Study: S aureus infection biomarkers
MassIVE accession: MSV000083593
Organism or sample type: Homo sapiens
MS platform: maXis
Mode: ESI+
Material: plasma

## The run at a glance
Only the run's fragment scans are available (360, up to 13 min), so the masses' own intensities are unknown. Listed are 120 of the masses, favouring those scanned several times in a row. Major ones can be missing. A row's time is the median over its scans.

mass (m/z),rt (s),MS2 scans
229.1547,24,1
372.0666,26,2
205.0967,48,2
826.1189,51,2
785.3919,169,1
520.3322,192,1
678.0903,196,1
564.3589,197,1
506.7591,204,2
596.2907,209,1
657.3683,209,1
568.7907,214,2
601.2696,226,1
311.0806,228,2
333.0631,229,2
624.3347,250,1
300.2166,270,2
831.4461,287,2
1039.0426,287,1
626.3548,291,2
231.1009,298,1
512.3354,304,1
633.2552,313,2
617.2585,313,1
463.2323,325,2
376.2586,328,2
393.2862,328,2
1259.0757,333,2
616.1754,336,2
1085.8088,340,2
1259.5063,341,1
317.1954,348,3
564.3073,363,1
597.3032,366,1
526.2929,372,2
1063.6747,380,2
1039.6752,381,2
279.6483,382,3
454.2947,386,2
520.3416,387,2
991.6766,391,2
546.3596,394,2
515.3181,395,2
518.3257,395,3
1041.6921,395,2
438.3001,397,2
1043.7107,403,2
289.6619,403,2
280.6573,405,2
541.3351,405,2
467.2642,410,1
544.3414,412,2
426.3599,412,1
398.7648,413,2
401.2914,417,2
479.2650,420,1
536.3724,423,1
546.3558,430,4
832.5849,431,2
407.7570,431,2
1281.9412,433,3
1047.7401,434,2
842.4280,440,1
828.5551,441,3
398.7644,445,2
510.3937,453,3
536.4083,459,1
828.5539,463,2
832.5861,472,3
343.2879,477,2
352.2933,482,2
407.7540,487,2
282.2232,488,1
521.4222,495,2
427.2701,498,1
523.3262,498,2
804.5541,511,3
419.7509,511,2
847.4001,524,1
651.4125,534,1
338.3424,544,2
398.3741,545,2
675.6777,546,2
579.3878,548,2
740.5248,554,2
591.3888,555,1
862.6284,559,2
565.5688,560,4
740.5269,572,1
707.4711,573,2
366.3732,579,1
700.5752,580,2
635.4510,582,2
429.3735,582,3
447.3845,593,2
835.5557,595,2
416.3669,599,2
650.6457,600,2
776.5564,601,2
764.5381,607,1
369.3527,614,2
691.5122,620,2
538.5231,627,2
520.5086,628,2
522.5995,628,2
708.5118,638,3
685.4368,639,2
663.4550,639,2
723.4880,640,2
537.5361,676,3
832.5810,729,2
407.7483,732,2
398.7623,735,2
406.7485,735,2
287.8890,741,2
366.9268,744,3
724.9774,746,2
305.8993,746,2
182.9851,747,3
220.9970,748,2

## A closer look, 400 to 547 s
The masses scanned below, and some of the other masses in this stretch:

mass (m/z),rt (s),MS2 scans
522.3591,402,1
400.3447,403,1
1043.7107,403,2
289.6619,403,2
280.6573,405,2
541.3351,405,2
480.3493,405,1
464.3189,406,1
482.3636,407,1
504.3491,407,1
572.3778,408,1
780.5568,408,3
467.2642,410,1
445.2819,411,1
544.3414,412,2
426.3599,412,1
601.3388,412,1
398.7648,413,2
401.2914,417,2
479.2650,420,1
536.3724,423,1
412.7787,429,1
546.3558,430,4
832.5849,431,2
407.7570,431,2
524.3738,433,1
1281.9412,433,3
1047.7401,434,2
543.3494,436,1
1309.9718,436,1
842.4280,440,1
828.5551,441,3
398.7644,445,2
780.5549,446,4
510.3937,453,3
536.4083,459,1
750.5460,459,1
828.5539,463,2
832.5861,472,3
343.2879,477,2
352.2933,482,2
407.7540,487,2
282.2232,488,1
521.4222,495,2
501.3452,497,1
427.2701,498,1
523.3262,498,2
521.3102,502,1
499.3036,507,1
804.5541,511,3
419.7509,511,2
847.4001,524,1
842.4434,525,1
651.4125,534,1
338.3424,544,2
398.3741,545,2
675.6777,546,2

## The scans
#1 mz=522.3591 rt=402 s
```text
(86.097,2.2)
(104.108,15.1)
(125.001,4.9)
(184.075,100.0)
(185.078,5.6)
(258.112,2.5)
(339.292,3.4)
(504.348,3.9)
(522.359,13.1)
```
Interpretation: Level 3: LPC 18:1 | C26H52NO7P | [M+H]+. The chain is known only by its carbons and double bonds.
Peak assignments:
- 104.108 C5H14NO+
- 125.001 C2H6O4P+
- 522.359 C26H53NO7P+ (precursor)

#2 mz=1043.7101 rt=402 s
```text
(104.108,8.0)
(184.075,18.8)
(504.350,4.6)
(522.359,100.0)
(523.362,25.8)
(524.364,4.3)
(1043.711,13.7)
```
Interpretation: Elutes with scan 1, and together they fit one molecule, C26H52NO7P, as [M+H]+ there and [2M+H]+ here. That would make the ion C52H105N2O14P2+.

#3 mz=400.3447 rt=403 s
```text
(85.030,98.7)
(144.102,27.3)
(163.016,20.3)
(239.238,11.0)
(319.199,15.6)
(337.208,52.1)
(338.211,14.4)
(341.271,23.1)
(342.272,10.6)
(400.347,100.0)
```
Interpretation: Ion formula C23H46NO4+; adduct and structure open. (p = 1.00). Likely class: Fatty Acyls.
Peak assignments:
- 85.030 C4H5O2+
- 144.102 C7H14NO2+
- 239.238 C16H31O+ loss of C7H15NO3
- 341.271 C20H37O4+ loss of C3H9N
- 400.347 C23H46NO4+ (precursor)

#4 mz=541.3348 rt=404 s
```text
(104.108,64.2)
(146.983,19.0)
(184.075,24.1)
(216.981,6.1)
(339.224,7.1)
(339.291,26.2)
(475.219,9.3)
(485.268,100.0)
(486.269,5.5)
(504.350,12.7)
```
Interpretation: Losses from the precursor: C4H8 to 485.268. Low-mass fragments fit 104.108 C5H14NO+. Commonly read as 104.108 (choline), though other structures fit.

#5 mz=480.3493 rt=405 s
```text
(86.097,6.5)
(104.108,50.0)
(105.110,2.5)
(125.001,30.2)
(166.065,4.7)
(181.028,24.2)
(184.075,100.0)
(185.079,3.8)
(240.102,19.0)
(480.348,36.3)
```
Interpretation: Ion formula C24H51NO6P+; adduct and structure open. (p = 1.00).
Peak assignments:
- 86.097 C5H12N+
- 104.108 C5H14NO+
- 125.001 C2H6O4P+
- 480.348 C24H51NO6P+ (precursor)

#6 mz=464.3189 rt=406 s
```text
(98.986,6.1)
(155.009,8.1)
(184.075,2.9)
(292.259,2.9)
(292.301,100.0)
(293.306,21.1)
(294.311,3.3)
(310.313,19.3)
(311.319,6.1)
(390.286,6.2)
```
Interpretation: Likely formula C23H46NO6P ([M+H]+, ion C23H47NO6P+). (p = 0.97). Likely class: Glycerophospholipids.
Peak assignments:
- 98.986 H4O4P+
- 155.009 C3H8O5P+
- 292.301 C20H38N+ loss of C3H9O6P
- 310.313 C20H40NO+ loss of C3H7O5P
Candidates for C23H46NO6P [M+H]+, with the chance of each:
- 14% CCCCCC=CCC=CCCCCCCCCNCCOP(=O)(O)OCC(O)CO (in silico)
- 86% not listed

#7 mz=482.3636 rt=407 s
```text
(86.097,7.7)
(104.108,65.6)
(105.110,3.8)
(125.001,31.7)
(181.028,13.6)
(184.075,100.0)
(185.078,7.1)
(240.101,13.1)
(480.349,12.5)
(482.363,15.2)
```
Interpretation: [M+H]+ of C24H52NO6P. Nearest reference: LPC O-16:0; the fit is partial.
Peak assignments:
- 104.108 C5H14NO+
- 125.001 C2H6O4P+
- 482.363 C24H53NO6P+ (precursor)

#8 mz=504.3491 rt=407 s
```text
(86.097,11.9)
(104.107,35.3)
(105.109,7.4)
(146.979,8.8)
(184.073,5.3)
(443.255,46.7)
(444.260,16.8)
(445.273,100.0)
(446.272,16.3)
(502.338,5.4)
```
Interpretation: Elutes with scan 7, and together they fit one molecule, C24H52NO6P, as [M+H]+ there and [M+Na]+ here. A weak lead: LPC O-16:0, C24H52NO6P, [M+Na]+. (p = 0.61).
Peak assignments:
- 86.097 C5H12N+
- 104.107 C5H14NO+
- 445.273 C21H43NaO6P+ loss of C3H9N

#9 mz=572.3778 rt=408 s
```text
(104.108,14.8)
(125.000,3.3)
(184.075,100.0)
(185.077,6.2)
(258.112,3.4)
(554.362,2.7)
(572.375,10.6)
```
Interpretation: A weak lead: LPC 22:4, C30H54NO7P, [M+H]+. (p = 0.53).
Peak assignments:
- 104.108 C5H14NO+
- 572.375 C30H55NO7P+ (precursor)

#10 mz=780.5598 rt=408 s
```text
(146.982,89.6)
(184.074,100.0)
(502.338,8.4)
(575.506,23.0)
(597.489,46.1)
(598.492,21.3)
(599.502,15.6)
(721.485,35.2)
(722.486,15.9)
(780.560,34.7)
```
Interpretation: A weak lead: PC 36:5, C44H78NO8P, [M+H]+. (p = 0.58).
Peak assignments:
- 146.982 C4H4O4P+
- 575.506 C37H67O4+
- 721.485 C41H70O8P+ loss of C3H9N
- 780.560 C44H79NO8P+ (precursor)

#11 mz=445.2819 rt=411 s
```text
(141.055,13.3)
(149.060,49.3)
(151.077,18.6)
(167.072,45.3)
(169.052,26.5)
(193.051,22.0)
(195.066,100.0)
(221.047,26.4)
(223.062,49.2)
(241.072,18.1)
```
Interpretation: Candidate ion formulas, none certain: C22H42N2O5P+, score 0.08.

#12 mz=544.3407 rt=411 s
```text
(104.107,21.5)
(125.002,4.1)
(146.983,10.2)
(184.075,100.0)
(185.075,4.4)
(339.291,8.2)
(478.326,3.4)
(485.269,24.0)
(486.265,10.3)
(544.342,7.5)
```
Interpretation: Ion formula C26H52NNaO7P+; adduct and structure open. (p = 0.95). Likely class: Glycerophospholipids.
Peak assignments:
- 104.107 C5H14NO+
- 485.269 C23H43NaO7P+ loss of C3H9N
- 486.265 C22H42NNaO7P+ loss of C4H10
- 544.342 C26H52NNaO7P+ (precursor)

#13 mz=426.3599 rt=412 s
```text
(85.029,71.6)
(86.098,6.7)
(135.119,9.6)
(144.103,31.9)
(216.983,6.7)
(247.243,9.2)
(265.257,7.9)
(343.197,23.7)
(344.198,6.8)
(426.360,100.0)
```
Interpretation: Fragments are those of a acylcarnitine. Mass fits CAR 18:1, C25H47NO4, as [M+H]+.
Peak assignments:
- 85.029 C4H5O2+
- 86.098 C5H12N+
- 135.119 C10H15+
- 144.103 C7H14NO2+
- 247.243 C18H31+ loss of C7H17NO4
- 426.360 C25H48NO4+ (precursor)

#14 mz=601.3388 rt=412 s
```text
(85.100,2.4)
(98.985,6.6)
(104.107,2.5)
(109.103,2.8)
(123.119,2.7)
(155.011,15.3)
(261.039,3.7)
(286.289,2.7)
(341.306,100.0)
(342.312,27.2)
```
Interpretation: Probably LPI 18:0, C27H53O12P, as [M+H]+. (p = 0.76).
Peak assignments:
- 98.985 H4O4P+
- 341.306 C21H41O3+

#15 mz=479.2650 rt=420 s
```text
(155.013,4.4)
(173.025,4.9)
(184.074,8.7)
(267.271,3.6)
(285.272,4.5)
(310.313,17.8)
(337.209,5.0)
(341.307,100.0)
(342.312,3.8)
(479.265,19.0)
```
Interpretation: Ion formula C24H40NaO8+; adduct and structure open. This ion alone may not settle the call. Much of the strong signal is not assigned to this ion.

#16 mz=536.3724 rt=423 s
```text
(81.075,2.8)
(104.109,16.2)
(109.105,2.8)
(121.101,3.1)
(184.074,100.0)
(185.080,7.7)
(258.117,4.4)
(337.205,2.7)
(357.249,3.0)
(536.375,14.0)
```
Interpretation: Likely formula C27H54NO7P ([M+H]+, ion C27H55NO7P+). (p = 0.81). Likely class: Glycerophospholipids.
Peak assignments:
- 104.109 C5H14NO+
- 536.375 C27H55NO7P+ (precursor)

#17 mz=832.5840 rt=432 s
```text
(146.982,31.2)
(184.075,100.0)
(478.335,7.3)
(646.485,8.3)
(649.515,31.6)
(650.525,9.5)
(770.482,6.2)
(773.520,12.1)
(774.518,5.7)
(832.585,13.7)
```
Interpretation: Best ion formula, uncertain: C46H84NNaO8P+. (p = 0.61). Likely class: Glycerophospholipids.
Peak assignments:
- 146.982 C2H5NaO4P+
- 832.585 C46H84NNaO8P+ (precursor)

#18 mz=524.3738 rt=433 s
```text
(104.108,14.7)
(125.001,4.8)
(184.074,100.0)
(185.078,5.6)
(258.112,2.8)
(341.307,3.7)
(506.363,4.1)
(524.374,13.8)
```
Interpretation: lysophosphatidylcholine; LPC 18:0; C26H54NO7P; [M+H]+.
Peak assignments:
- 104.108 C5H14NO+
- 125.001 C2H6O4P+
- 506.363 C26H53NO6P+ loss of H2O
- 524.374 C26H55NO7P+ (precursor)

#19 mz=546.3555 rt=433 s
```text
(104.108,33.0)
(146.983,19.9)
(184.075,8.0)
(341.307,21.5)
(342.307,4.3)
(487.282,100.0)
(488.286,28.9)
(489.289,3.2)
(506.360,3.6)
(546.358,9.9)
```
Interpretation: Appears at about the same time as scan 18, and together they fit one molecule, C26H54NO7P, as [M+H]+ there and [M+Na]+ here. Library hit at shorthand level: LPC 18:0 | C26H54NO7P | [M+Na]+. Belongs to lysophosphatidylcholine.
Peak assignments:
- 104.108 C5H14NO+
- 341.307 C21H41O3+
- 487.282 C23H45NaO7P+ loss of C3H9N
- 546.358 C26H54NNaO7P+ (precursor)

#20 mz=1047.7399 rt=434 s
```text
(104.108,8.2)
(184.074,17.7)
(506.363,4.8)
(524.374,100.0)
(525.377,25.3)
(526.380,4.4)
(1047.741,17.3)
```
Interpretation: Elutes with scan 18, and the two masses fit one molecule, C26H54NO7P, as [M+H]+ there and [2M+H]+ here. So this ion is probably C52H109N2O14P2+.

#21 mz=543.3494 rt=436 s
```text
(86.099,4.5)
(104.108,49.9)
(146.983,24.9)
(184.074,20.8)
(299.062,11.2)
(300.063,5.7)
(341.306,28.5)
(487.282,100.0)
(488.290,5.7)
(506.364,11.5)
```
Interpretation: Losses from the precursor: C4H8 to 487.282. Low-mass fragments fit 104.108 C5H14NO+. Commonly read as 104.108 (choline), though other structures fit.

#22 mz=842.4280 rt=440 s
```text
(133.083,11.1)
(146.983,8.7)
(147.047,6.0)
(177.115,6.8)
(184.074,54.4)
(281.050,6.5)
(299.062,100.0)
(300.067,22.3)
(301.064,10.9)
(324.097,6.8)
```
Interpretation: Likely siloxane background ion. A better scan would help confirm this. (p = 0.92)

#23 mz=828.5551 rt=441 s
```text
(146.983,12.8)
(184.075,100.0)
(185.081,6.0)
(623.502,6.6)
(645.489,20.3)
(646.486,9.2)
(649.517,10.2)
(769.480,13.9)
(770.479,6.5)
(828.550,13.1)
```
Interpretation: Best ion formula, uncertain: C46H80NNaO8P+. (p = 0.89). Likely class: Glycerophospholipids.
Peak assignments:
- 769.480 C43H71NaO8P+ loss of C3H9N
- 770.479 C42H70NNaO8P+ loss of C4H10
- 828.550 C46H80NNaO8P+ (precursor)

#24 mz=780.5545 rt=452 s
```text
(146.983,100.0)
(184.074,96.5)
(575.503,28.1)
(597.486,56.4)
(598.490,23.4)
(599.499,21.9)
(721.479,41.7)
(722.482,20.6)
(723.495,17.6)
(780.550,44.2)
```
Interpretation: Best ion formula, uncertain: C42H80NNaO8P+. (p = 0.62). Likely class: Glycerophospholipids.
Peak assignments:
- 721.479 C39H71NaO8P+ loss of C3H9N
- 723.495 C39H73NaO8P+ loss of C3H7N
- 780.550 C42H80NNaO8P+ (precursor)

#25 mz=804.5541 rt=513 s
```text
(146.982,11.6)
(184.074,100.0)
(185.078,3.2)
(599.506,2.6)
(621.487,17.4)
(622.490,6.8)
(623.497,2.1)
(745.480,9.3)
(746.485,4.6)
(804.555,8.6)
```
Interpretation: Ion formula C44H80NNaO8P+; adduct and structure open. (p = 0.98). Likely class: Glycerophospholipids.
Peak assignments:
- 146.982 C2H5NaO4P+
- 745.480 C41H71NaO8P+ loss of C3H9N
- 804.555 C44H80NNaO8P+ (precursor)

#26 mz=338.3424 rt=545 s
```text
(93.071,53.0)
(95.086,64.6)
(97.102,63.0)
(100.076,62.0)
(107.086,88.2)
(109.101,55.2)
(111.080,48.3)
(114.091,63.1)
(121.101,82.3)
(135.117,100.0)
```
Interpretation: C22H43NO, [M+H]+: FA 22:1 amide or an isomer (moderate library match). The chain is known only by its carbons and double bonds. (fatty acid amide).
Peak assignments:
- 95.086 C7H11+
- 97.102 C7H13+
- 100.076 C5H10NO+
- 107.086 C8H11+
- 109.101 C8H13+
- 114.091 C6H12NO+
- 121.101 C9H13+
- 135.117 C10H15+

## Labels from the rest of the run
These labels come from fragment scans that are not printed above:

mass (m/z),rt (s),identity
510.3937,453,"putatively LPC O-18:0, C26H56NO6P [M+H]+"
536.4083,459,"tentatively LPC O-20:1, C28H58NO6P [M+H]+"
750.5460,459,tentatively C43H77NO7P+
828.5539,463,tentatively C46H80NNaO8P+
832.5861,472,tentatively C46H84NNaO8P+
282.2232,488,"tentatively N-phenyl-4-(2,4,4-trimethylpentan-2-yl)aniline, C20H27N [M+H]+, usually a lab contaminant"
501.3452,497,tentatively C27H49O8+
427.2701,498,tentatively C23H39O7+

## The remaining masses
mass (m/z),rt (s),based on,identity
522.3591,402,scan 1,"LPC 18:1, C26H52NO7P [M+H]+"
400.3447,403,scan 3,C23H46NO4+
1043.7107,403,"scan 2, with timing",probably [2M+H]+ of the molecule that gives 522.3591 (LPC 18:1)
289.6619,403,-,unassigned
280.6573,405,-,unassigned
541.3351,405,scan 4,unassigned
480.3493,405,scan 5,C24H51NO6P+
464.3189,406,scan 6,probably C23H46NO6P [M+H]+
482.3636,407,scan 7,"tentatively LPC O-16:0 or an isomer, C24H52NO6P [M+H]+"
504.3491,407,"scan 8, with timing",probably [M+Na]+ of the molecule that gives 482.3636 (tentatively LPC O-16:0 or an isomer)
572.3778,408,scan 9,"tentatively LPC 22:4, C30H54NO7P [M+H]+"
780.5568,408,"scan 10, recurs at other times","tentatively PC 36:5, C44H78NO8P [M+H]+ (perhaps background, or a peak's tail)"
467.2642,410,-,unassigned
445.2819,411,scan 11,unassigned
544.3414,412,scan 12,C26H52NNaO7P+
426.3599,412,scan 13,"CAR 18:1, C25H47NO4 [M+H]+"
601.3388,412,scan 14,"likely LPI 18:0, C27H53O12P [M+H]+"
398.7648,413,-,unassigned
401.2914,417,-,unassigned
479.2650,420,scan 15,probably C24H40NaO8+ (the spectrum may be mixed)
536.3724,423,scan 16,probably C27H54NO7P [M+H]+
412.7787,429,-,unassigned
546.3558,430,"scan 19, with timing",probably [M+Na]+ of the molecule that gives 524.3738 (LPC 18:0)
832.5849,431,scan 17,tentatively C46H84NNaO8P+
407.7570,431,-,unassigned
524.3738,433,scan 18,"LPC 18:0, C26H54NO7P [M+H]+"
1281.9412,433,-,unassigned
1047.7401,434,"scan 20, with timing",probably [2M+H]+ of the molecule that gives 524.3738 (LPC 18:0)
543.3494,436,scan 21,unassigned
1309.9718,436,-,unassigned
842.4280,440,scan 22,probably a siloxane background ion
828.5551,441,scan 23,tentatively C46H80NNaO8P+
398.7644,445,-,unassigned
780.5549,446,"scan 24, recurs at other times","tentatively C42H80NNaO8P+ (perhaps background, or a peak's tail)"
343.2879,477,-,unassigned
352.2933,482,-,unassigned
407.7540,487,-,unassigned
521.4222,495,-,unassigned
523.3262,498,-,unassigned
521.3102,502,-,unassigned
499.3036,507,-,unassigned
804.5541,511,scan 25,C44H80NNaO8P+
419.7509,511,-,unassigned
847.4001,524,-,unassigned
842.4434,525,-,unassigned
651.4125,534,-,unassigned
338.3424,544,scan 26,"tentatively FA 22:1 amide or an isomer, C22H43NO [M+H]+, usually a lab contaminant"
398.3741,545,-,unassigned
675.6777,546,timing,"probably [2M+H]+ of the molecule that gives 338.3424 (tentatively FA 22:1 amide or an isomer), usually a lab contaminant"

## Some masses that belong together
- At 402 s, 2 masses probably come from one molecule, LPC 18:1 (C26H52NO7P): 522.3591 [M+H]+ and 1043.7107 [2M+H]+.
- At 407 s, 2 masses probably come from one molecule, tentatively LPC O-16:0 or an isomer (C24H52NO6P): 482.3636 [M+H]+ and 504.3491 [M+Na]+.
- At 433 s, 3 masses probably come from one molecule, LPC 18:0 (C26H54NO7P): 524.3738 [M+H]+, 546.3558 [M+Na]+ and 1047.7401 [2M+H]+.
- At 544 s, 2 masses probably come from one molecule, tentatively FA 22:1 amide or an isomer (C22H43NO), usually a lab contaminant: 338.3424 [M+H]+ and 675.6777 [2M+H]+.